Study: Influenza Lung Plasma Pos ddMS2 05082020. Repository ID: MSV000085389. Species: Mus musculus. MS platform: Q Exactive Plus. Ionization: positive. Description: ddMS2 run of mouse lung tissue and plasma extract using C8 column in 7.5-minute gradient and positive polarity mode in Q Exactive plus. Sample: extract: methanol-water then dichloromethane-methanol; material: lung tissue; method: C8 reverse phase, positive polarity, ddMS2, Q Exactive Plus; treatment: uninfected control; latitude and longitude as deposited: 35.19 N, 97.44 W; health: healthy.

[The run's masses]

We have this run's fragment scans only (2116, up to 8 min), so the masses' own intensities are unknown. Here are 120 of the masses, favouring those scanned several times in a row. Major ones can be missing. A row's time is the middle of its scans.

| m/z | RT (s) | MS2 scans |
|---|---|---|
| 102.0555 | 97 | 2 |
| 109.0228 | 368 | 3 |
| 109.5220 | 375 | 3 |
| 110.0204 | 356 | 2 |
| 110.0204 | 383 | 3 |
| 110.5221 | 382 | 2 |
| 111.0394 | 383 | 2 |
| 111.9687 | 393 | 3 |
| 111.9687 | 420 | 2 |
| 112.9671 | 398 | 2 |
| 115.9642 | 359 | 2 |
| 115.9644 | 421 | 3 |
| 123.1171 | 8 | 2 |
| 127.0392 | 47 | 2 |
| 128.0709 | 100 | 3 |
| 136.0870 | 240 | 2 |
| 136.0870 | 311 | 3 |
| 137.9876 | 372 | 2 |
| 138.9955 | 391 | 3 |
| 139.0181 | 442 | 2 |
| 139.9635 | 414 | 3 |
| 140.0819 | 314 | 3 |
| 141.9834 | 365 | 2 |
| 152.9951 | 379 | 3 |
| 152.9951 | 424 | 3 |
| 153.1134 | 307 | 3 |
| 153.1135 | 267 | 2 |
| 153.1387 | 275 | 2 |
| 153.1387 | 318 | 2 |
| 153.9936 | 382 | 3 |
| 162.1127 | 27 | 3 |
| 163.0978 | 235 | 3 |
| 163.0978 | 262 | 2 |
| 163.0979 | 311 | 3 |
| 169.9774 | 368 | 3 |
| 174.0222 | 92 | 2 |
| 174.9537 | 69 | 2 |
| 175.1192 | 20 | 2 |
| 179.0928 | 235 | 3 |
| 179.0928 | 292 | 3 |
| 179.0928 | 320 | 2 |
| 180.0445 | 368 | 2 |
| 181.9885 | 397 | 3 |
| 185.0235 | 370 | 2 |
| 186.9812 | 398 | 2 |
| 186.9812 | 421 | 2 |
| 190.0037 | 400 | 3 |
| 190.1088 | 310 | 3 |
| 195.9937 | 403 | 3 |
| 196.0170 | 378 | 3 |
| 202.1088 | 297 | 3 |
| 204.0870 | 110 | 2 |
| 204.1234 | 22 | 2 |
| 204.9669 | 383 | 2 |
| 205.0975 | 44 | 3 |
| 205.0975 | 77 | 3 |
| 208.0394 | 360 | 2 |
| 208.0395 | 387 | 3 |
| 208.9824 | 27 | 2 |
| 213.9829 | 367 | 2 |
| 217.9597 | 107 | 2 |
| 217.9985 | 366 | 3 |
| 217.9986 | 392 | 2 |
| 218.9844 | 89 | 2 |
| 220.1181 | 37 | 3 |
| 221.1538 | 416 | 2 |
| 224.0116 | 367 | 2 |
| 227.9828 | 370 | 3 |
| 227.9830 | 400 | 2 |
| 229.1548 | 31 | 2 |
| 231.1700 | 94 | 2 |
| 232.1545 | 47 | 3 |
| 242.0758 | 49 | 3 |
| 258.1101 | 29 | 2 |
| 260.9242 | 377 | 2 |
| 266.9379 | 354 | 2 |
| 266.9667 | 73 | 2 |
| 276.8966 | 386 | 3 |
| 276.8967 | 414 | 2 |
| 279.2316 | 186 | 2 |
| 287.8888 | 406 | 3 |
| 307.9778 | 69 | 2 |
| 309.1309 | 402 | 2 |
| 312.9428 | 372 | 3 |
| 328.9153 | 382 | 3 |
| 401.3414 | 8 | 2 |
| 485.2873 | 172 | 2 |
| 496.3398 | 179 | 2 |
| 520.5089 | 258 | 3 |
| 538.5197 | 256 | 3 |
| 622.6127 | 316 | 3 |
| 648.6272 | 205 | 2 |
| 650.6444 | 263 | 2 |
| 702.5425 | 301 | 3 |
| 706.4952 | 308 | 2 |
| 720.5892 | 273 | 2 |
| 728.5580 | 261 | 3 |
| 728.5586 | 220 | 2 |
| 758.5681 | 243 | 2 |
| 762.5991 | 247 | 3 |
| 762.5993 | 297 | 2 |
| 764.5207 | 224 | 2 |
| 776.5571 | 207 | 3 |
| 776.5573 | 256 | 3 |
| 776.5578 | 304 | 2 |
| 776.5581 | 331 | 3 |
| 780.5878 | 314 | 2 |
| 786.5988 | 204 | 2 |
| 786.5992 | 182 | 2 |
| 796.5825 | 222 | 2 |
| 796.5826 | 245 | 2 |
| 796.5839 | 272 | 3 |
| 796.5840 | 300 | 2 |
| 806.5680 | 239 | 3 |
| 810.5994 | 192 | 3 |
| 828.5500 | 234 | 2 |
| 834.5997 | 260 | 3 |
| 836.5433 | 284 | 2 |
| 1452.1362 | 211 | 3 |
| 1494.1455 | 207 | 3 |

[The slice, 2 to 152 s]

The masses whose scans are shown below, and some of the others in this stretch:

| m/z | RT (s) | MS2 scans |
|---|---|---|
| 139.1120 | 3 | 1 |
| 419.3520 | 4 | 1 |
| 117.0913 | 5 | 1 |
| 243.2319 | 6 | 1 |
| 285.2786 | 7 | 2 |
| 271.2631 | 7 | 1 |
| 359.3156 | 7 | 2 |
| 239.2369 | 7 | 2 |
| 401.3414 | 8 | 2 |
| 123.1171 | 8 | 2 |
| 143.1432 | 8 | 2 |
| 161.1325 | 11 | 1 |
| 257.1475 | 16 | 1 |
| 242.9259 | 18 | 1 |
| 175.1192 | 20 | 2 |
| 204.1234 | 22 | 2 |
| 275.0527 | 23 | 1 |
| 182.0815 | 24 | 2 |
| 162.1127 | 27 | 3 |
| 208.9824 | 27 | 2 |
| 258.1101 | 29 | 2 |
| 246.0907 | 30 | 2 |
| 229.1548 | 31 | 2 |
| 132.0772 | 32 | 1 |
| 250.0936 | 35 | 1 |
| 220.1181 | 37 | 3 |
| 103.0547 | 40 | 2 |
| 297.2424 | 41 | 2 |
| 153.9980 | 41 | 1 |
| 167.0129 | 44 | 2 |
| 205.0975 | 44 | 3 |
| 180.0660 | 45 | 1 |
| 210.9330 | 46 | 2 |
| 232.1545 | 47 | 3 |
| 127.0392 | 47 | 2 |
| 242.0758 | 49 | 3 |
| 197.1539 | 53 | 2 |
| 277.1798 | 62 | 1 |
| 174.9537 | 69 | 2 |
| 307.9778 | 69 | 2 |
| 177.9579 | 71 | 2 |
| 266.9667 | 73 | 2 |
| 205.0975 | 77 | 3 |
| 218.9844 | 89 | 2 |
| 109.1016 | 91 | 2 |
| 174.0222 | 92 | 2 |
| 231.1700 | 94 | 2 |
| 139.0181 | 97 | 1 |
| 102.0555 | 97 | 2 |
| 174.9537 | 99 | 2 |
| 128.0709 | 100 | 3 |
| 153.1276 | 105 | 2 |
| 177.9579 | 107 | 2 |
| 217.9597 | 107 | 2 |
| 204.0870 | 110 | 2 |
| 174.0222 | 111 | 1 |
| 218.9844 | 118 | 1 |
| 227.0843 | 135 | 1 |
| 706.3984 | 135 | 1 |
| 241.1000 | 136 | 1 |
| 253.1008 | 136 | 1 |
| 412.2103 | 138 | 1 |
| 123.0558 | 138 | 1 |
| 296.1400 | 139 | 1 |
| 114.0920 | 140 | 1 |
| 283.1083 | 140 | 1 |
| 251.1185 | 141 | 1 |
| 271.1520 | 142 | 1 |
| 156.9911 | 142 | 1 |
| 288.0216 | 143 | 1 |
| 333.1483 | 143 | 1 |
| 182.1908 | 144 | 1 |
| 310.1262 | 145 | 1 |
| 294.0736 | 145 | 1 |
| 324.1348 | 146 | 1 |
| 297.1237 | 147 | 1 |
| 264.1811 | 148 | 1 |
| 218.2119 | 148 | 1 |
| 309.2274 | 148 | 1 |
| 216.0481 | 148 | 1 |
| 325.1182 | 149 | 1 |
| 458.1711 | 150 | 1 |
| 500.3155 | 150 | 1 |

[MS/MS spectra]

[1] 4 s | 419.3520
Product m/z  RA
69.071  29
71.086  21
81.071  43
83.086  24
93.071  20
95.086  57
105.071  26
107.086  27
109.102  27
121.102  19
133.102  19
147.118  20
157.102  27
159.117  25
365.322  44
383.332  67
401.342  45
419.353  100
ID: Ion C27H47O3+, likely [M+H]+ of C27H46O3; structure open. Likely class: Steroids and steroid derivatives.
Ranked candidates for C27H46O3 [M+H]+: cholestan-6-oxo-3,5-diol (LMST01010126), CC(C)CCCC(C)C1CCC2C3CC(=O)C4(O)CC(O)CCC4(C)C3CCC12C: 9%; CC(C)CCCC(C)C1CCC2C3CC(O)=C4CC(O)C(O)CC4(C)C3CCC12C: 5%; CC(C)CCCC(C)C1CCC2C3=C(O)CC4(O)CC(O)CCC4(C)C3CCC21C: 3%; other: 83%
Peak assignments: m/z 69.071 C5H9+; m/z 71.086 C5H11+; m/z 81.071 C6H9+; m/z 83.086 C6H11+; m/z 93.071 C7H9+; m/z 95.086 C7H11+; m/z 105.071 C8H9+; m/z 107.086 C8H11+; m/z 109.102 C8H13+; m/z 121.102 C9H13+; m/z 133.102 C10H13+; m/z 147.118 C11H15+; m/z 157.102 C12H13+; m/z 159.117 C12H15+; m/z 365.322 C27H41+ (3 H2O lost); m/z 383.332 C27H43O+ (2 H2O lost); m/z 401.342 C27H45O2+ (H2O lost); m/z 419.353 C27H47O3+ precursor

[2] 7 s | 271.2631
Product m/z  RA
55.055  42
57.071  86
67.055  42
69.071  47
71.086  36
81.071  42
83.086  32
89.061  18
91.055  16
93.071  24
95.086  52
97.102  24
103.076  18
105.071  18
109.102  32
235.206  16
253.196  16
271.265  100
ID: Ion C17H35O2+, likely [M+H]+ of C17H34O2; structure open. Likely class: Fatty Acyls.
Peak assignments: m/z 55.055 C4H7+; m/z 57.071 C4H9+; m/z 67.055 C5H7+; m/z 69.071 C5H9+; m/z 71.086 C5H11+; m/z 81.071 C6H9+; m/z 83.086 C6H11+; m/z 93.071 C7H9+; m/z 95.086 C7H11+; m/z 97.102 C7H13+; m/z 103.076 C5H11O2+; m/z 109.102 C8H13+; m/z 271.265 C17H35O2+ precursor

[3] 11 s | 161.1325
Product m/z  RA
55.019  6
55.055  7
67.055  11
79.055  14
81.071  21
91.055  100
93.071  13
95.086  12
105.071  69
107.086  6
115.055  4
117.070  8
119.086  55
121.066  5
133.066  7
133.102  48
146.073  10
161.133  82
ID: Composition C12H17+; not identified further.
Peak assignments: m/z 55.055 C4H7+; m/z 67.055 C5H7+ (C7H10 lost); m/z 79.055 C6H7+ (C6H10 lost); m/z 81.071 C6H9+ (C6H8 lost); m/z 91.055 C7H7+ (C5H10 lost); m/z 93.071 C7H9+ (C5H8 lost); m/z 95.086 C7H11+ (C5H6 lost); m/z 105.071 C8H9+ (C4H8 lost); m/z 107.086 C8H11+ (C4H6 lost); m/z 117.070 C9H9+ (C3H8 lost); m/z 119.086 C9H11+ (C3H6 lost); m/z 133.102 C10H13+ (C2H4 lost); m/z 161.133 C12H17+ precursor

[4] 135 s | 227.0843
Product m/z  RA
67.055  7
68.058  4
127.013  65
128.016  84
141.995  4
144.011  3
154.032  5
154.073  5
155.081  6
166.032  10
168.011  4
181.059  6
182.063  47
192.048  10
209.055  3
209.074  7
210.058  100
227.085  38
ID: Reads as iron adduct ion (FeC9H19N2O+).

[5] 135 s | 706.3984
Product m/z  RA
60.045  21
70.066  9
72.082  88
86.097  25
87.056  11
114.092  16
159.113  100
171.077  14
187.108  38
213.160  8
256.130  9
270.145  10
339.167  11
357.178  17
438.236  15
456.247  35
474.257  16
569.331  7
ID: Ion C30H56N7O12+, likely [M+H]+ of C30H55N7O12; structure open.
Ranked candidates for C30H55N7O12 [M+H]+: CC(C)CC(NC(=O)C(NC(=O)C(CO)NC(=O)C(NC(=O)C(NC(=O)C(N)CO)C(C)C)C(C)O)C(C)C)C(=O)NC(C(=O)O)C(C)O (in silico): 17%; other: 83%
Peak assignments: m/z 60.045 C2H6NO+; m/z 70.066 C4H8N+; m/z 72.082 C4H10N+; m/z 86.097 C5H12N+; m/z 87.056 C3H7N2O+; m/z 114.092 C6H12NO+; m/z 159.113 C7H15N2O2+; m/z 171.077 C7H11N2O3+; m/z 187.108 C8H15N2O3+; m/z 213.160 C11H21N2O2+; m/z 256.130 C11H18N3O4+; m/z 339.167 C14H27O9+

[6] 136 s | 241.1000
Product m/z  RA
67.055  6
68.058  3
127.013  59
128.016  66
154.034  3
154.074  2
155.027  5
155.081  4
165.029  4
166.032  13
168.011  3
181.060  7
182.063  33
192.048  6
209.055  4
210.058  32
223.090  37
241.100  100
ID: Reads as iron adduct ion (FeC10H21N2O+).

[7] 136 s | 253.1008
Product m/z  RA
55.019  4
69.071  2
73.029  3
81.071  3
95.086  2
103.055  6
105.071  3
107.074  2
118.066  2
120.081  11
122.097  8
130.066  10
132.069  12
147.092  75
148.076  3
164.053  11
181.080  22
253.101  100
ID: Ion C12H17N2O2S+, likely [M+H]+ of C12H16N2O2S; structure open. Likely class: Benzene and substituted derivatives.
Ranked candidates for C12H16N2O2S [M+H]+: Cc1cccc(C)c1N=C(N)SCCC(=O)O (in silico): 17%; other: 83%
Peak assignments: m/z 55.019 C3H3O+; m/z 103.055 C8H7+; m/z 105.071 C8H9+; m/z 120.081 C8H10N+; m/z 122.097 C8H12N+; m/z 130.066 C9H8N+; m/z 132.069 C8H8N2+•; m/z 147.092 C9H11N2+; m/z 148.076 C9H10NO+; m/z 164.053 C9H10NS+ (C3H7NO2 lost); m/z 181.080 C9H13N2S+ (C3H4O2 lost); m/z 253.101 C12H17N2O2S+ precursor

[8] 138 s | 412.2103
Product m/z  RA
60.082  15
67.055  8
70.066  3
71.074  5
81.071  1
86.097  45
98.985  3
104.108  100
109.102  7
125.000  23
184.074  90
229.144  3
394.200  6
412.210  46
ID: A weak lead: LPC 9:1;O, C17H34NO8P, [M+H]+.
Peak assignments: m/z 60.082 C3H10N+; m/z 67.055 C5H7+; m/z 86.097 C5H12N+; m/z 104.108 C5H14NO+; m/z 109.102 C8H13+; m/z 125.000 C2H6O4P+; m/z 184.074 C5H15NO4P+; m/z 394.200 C17H33NO7P+ (H2O lost); m/z 412.210 C17H35NO8P+ precursor

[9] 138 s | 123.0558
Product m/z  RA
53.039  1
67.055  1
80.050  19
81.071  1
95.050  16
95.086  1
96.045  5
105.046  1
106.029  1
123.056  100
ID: Tentatively Nicotinamide, NC(=O)c1cccnc1 or a related isomer (C6H6N2O, [M+H]+). Likely class: Pyridines and derivatives.
Ranked candidates for C6H6N2O [M+H]+: Nicotinamide, NC(=O)c1cccnc1: 48%; other: 52%
Peak assignments: m/z 53.039 C4H5+ (C2H2N2O lost); m/z 67.055 C5H7+ (CN2O lost); m/z 80.050 C5H6N+ (HNCO lost); m/z 96.045 C5H6NO+ (HCN lost); m/z 105.046 C6H5N2+ (H2O lost); m/z 106.029 C6H4NO+ (NH3 lost); m/z 123.056 C6H7N2O+ precursor

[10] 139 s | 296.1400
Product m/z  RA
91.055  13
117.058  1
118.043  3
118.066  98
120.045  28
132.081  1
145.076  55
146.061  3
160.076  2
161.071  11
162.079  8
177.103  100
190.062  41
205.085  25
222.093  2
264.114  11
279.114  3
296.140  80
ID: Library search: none. Formula candidates: C17H18N3O2+ 0.77. If right, neutral C17H17N3O2, [M+H]+. Assuming C17H18N3O2+: fragment formulas: 190.062 C9H8N3O2+, 177.103 C10H13N2O+, 161.071 C9H9N2O+, 145.076 C9H9N2+, 120.045 C7H6NO+, 118.066 C8H8N+, 91.055 C7H7+.

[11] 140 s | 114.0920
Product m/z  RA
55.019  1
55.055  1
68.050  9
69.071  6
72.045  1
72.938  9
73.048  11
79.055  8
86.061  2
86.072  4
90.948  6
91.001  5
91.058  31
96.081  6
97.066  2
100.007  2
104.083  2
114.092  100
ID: Ion C6H12NO+, likely [M+H]+ of C6H11NO; structure open.

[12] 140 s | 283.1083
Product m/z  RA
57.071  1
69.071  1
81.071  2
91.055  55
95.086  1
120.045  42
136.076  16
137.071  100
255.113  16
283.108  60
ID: Best ion formula, uncertain: C16H15N2O3+.
Peak assignments: m/z 91.055 C7H7+; m/z 120.045 C7H6NO+; m/z 136.076 C8H10NO+; m/z 137.071 C7H9N2O+; m/z 255.113 C15H15N2O2+ (CO lost); m/z 283.108 C16H15N2O3+ precursor

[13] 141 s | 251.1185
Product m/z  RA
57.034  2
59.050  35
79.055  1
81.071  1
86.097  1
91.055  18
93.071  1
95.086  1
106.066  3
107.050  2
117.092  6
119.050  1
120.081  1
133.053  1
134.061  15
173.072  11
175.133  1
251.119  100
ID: Ion C16H15N2O+, likely [M+H]+ of C16H14N2O; structure open. Likely class: Azoles.
Ranked candidates for C16H14N2O [M+H]+: 4-(2-benzyl-1H-imidazol-5-yl)phenol, Oc1ccc(-c2cnc(Cc3ccccc3)[nH]2)cc1: 18%; 3-(2-benzyl-1H-imidazol-5-yl)phenol, Oc1cccc(-c2cnc(Cc3ccccc3)[nH]2)c1: 8%; Oc1ccccc1-c1cnc(Cc2ccccc2)[nH]1 (in silico): 4%; other: 70%
Peak assignments: m/z 57.034 C3H5O+; m/z 59.050 C3H7O+; m/z 91.055 C7H7+; m/z 106.066 C7H8N+; m/z 107.050 C7H7O+; m/z 119.050 C8H7O+; m/z 134.061 C8H8NO+; m/z 173.072 C10H9N2O+ (C6H6 lost); m/z 251.119 C16H15N2O+ precursor

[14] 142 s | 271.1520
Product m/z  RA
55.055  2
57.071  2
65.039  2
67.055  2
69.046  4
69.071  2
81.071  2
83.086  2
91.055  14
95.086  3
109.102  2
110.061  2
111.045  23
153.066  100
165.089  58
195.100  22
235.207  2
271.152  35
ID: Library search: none. No formula scored well. Low-mass fragments fit 91.055 C7H7+.

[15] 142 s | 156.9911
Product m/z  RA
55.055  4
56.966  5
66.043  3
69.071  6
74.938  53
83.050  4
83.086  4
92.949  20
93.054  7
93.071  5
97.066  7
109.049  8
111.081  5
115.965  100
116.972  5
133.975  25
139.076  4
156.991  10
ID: Reads as inorganic or metal-containing ion.

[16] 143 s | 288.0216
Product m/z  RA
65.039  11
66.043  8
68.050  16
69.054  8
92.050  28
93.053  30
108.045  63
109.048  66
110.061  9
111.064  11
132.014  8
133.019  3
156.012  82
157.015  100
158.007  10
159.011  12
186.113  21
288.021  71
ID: Best ion formula, uncertain: C10H11ClN3O3S+. A better scan would help confirm this.
Ranked candidates for C10H10ClN3O3S [M+H]+: Cc1onc(NS(=O)(=O)c2ccc(N)cc2)c1Cl: 45%; other: 55%
Peak assignments: m/z 65.039 C5H5+; m/z 68.050 C4H6N+; m/z 92.050 C6H6N+; m/z 108.045 C6H6NO+; m/z 110.061 C6H8NO+; m/z 156.012 C6H6NO2S+; m/z 159.011 C4H5N3O2S+•; m/z 288.021 C10H11ClN3O3S+ precursor

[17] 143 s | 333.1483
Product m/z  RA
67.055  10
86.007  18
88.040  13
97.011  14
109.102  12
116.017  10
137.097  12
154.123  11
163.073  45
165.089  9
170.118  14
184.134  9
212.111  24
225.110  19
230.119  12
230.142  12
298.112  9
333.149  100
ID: Ion C14H25N2O5S+, likely [M+H]+ of C14H24N2O5S; structure open. Likely class: Carboxylic acids and derivatives. A better scan would help confirm this.
Ranked candidates for C14H24N2O5S [M+H]+: O=C(O)CCCCCCCC1NC(C(=O)NCC(=O)O)CS1 (in silico): 13%; other: 87%
Peak assignments: m/z 67.055 C5H7+; m/z 86.007 C3H4NS+; m/z 88.040 C3H6NO2+; m/z 97.011 C5H5S+; m/z 109.102 C8H13+; m/z 116.017 C4H6NOS+; m/z 137.097 C9H13O+; m/z 154.123 C9H16NO+; m/z 163.073 C5H11N2O4+; m/z 170.118 C9H16NO2+; m/z 184.134 C10H18NO2+; m/z 212.111 C11H18NOS+; m/z 230.119 C14H16NO2+; m/z 230.142 C14H18N2O+•; m/z 298.112 C14H20NO4S+ (H2O + NH3 lost); m/z 333.149 C14H25N2O5S+ precursor

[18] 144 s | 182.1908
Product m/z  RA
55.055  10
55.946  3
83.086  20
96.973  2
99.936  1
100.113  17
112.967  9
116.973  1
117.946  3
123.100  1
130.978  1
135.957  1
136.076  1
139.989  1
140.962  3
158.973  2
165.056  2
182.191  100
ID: Composition C12H24N+; not identified further. Likely class: Organonitrogen compounds. A better scan would help confirm this.
Peak assignments: m/z 55.055 C4H7+; m/z 83.086 C6H11+ (C6H13N lost); m/z 100.113 C6H14N+ (C6H10 lost); m/z 182.191 C12H24N+ precursor

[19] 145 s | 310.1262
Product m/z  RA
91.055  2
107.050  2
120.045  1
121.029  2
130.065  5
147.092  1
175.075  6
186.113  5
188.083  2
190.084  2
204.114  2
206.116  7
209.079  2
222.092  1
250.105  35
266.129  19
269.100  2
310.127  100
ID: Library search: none. No formula scored well. Low-mass fragments fit 130.065 C9H8N+, 91.055 C7H7+.

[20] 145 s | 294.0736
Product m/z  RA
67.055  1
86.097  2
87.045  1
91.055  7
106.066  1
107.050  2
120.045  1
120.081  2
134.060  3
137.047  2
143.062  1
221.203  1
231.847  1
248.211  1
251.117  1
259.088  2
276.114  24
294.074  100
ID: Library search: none. No formula scored well. Low-mass fragments fit 137.047 C5H5N4O+, 120.081 C8H10N+, 107.050 C7H7O+, 106.066 C7H8N+, 91.055 C7H7+, 86.097 C5H12N+, 67.055 C5H7+.

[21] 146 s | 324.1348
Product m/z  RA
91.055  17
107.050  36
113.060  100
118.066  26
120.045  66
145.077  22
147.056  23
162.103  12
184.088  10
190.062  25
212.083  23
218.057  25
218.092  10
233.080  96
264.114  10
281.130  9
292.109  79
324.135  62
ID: Composition C18H18N3O3+; not identified further. A better scan would help confirm this.
Peak assignments: m/z 91.055 C7H7+; m/z 107.050 C7H7O+; m/z 113.060 C6H9O2+; m/z 118.066 C8H8N+; m/z 120.045 C7H6NO+; m/z 145.077 C9H9N2+; m/z 147.056 C8H7N2O+; m/z 162.103 C9H12N3+; m/z 184.088 C11H10N3+; m/z 190.062 C9H8N3O2+; m/z 212.083 C12H10N3O+; m/z 218.057 C10H8N3O3+; m/z 233.080 C11H11N3O3+•; m/z 264.114 C16H14N3O+ (C2H4O2 lost); m/z 281.130 C17H17N2O2+ (HNCO lost); m/z 292.109 C17H14N3O2+ (CH4O lost); m/z 324.135 C18H18N3O3+ precursor

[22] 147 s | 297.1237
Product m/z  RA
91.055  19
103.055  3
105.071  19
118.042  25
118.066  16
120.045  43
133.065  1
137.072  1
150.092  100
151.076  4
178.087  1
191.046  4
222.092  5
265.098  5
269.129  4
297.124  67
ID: Ion C17H17N2O3+, likely [M+H]+ of C17H16N2O3; structure open.
Peak assignments: m/z 91.055 C7H7+; m/z 105.071 C8H9+; m/z 118.042 C8H6O+•; m/z 118.066 C8H8N+; m/z 120.045 C7H6NO+; m/z 150.092 C9H12NO+; m/z 151.076 C9H11O2+; m/z 191.046 C9H7N2O3+; m/z 222.092 C15H12NO+ (C2H5NO2 lost); m/z 265.098 C16H13N2O2+ (CH4O lost); m/z 297.124 C17H17N2O3+ precursor

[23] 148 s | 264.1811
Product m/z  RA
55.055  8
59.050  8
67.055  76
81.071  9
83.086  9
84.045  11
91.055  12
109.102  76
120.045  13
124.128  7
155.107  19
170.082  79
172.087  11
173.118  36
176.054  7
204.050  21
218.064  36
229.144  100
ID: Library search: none. Formula candidates: C12H26NO5+ 0.45. Mass differences fit H2O + NH3 to 229.144, C3H9NO2 to 173.118. Low-mass fragments fit 83.086 C6H11+, 59.050 C3H7O+, 55.055 C4H7+.

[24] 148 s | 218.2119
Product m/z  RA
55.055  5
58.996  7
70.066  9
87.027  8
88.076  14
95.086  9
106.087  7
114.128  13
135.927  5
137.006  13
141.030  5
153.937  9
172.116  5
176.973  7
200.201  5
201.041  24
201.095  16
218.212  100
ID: Best ion formula, uncertain: C12H28NO2+. A better scan would help confirm this.

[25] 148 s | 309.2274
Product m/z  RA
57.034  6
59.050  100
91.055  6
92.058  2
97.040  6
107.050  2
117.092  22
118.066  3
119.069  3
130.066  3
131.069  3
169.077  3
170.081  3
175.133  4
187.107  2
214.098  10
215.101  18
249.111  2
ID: Ion C15H33O6+, likely [M+H]+ of C15H32O6; structure open. A better scan would help confirm this.
Peak assignments: m/z 57.034 C3H5O+; m/z 59.050 C3H7O+; m/z 91.055 C7H7+; m/z 117.092 C6H13O2+

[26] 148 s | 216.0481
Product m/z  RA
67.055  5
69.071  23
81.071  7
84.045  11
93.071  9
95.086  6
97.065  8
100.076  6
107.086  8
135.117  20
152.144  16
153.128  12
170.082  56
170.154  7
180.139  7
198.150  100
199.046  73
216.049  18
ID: Composition C12H10NOS+; not identified further. Some main peaks are unassigned, so the spectrum may be mixed.

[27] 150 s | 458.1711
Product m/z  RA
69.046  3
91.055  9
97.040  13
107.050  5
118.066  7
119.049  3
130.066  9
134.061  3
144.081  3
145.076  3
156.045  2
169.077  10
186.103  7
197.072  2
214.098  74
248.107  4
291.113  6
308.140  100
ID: Best ion formula, uncertain: C26H24N3O5+.
Peak assignments: m/z 91.055 C7H7+; m/z 97.040 C4H5N2O+; m/z 107.050 C7H7O+; m/z 118.066 C8H8N+; m/z 130.066 C9H8N+; m/z 169.077 C11H9N2+; m/z 186.103 C11H12N3+; m/z 214.098 C12H12N3O+; m/z 248.107 C17H14NO+; m/z 308.140 C18H18N3O2+

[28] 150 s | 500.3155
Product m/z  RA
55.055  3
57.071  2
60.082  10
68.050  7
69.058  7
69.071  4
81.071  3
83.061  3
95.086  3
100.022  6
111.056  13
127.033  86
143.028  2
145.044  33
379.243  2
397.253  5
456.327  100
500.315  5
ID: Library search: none. Formula candidates: C25H46N3O5S+ 0.42. Low-mass fragments fit 111.056 C5H7N2O+, 68.050 C4H6N+, 60.082 C3H10N+.

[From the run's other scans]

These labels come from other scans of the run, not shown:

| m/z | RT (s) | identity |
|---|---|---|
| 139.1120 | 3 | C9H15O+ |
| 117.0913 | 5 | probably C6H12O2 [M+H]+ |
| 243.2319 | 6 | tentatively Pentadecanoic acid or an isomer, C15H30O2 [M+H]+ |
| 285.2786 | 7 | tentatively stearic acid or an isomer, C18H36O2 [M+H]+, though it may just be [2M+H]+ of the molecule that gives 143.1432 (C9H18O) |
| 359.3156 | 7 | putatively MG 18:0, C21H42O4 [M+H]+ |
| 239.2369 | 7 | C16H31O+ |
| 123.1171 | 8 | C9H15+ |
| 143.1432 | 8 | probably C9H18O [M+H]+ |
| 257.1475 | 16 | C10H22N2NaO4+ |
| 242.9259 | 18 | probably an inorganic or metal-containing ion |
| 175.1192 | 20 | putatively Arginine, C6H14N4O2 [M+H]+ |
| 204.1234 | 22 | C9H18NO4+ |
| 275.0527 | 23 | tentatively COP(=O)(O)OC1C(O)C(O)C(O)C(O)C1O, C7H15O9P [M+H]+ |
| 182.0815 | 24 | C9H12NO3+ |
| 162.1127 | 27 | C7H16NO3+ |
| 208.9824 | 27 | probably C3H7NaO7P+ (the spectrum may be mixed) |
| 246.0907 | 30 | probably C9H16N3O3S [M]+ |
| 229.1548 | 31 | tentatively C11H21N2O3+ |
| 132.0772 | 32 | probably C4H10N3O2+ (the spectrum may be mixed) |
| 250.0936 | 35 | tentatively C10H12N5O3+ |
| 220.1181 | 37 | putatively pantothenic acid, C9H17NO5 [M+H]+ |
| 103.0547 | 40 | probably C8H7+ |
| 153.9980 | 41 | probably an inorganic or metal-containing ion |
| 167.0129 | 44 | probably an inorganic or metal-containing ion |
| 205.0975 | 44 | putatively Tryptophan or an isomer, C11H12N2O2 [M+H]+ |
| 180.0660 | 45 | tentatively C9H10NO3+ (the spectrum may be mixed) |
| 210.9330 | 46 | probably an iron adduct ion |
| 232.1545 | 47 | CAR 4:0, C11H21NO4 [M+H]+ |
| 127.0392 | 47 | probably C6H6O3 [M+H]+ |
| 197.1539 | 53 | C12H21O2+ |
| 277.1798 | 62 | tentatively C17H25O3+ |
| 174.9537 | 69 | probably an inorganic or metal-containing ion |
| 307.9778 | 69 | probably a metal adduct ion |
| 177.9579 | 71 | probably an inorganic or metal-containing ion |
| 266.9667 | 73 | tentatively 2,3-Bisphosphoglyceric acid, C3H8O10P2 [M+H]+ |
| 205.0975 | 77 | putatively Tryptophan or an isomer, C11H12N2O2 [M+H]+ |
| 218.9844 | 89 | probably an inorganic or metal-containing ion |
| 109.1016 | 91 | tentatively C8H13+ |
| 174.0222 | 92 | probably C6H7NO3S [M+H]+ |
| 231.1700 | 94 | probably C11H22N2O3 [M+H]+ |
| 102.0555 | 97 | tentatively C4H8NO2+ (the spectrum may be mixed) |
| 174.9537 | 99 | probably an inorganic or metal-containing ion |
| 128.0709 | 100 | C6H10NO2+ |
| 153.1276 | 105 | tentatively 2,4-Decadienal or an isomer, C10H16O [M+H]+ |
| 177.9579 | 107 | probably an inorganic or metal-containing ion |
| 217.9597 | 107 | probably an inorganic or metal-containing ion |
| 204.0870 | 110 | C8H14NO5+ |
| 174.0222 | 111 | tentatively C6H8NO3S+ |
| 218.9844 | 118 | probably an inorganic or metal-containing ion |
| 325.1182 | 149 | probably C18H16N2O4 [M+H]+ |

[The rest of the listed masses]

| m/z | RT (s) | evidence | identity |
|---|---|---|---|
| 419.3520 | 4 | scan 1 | probably C27H46O3 [M+H]+ |
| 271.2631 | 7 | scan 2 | probably C17H34O2 [M+H]+ |
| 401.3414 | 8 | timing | probably [M+H-H2O]+ of the molecule that gives 419.3520 (C27H46O3) |
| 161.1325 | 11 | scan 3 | C12H17+ |
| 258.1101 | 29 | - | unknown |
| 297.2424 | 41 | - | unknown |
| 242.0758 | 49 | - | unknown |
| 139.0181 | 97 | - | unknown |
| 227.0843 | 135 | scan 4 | probably an iron adduct ion |
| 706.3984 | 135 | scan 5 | probably C30H55N7O12 [M+H]+ |
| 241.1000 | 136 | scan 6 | probably an iron adduct ion |
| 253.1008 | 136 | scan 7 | probably C12H16N2O2S [M+H]+ |
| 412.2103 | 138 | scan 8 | tentatively LPC 9:1;O, C17H34NO8P [M+H]+ |
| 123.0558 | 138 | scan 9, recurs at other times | tentatively Nicotinamide or an isomer, C6H6N2O [M+H]+ (perhaps background, or a peak's tail) |
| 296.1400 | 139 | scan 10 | unknown |
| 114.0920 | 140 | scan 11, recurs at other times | probably C6H11NO [M+H]+ (perhaps background, or a peak's tail) |
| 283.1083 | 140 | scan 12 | tentatively C16H15N2O3+ |
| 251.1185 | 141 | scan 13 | probably C16H14N2O [M+H]+ |
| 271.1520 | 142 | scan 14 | unknown |
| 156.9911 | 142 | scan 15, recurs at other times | probably an inorganic or metal-containing ion (perhaps background, or a peak's tail) |
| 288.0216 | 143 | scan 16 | tentatively C10H11ClN3O3S+ |
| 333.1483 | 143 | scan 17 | probably C14H24N2O5S [M+H]+ |
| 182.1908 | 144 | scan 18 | probably C12H24N+ |
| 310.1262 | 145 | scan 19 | unknown |
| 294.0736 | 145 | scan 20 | unknown |
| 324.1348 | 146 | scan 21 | probably C18H18N3O3+ |
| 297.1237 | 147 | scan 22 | probably C17H16N2O3 [M+H]+ |
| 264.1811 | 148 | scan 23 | unknown |
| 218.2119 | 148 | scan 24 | tentatively C12H28NO2+ |
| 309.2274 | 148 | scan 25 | probably C15H32O6 [M+H]+ |
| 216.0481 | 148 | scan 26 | probably C12H10NOS+ (the spectrum may be mixed) |
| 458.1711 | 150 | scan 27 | tentatively C26H24N3O5+ |
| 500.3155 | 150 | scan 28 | unknown |

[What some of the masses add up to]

- At 4 s, 2 masses probably come from one molecule, C27H46O3: 419.3520 [M+H]+ and 401.3414 [M+H-H2O]+.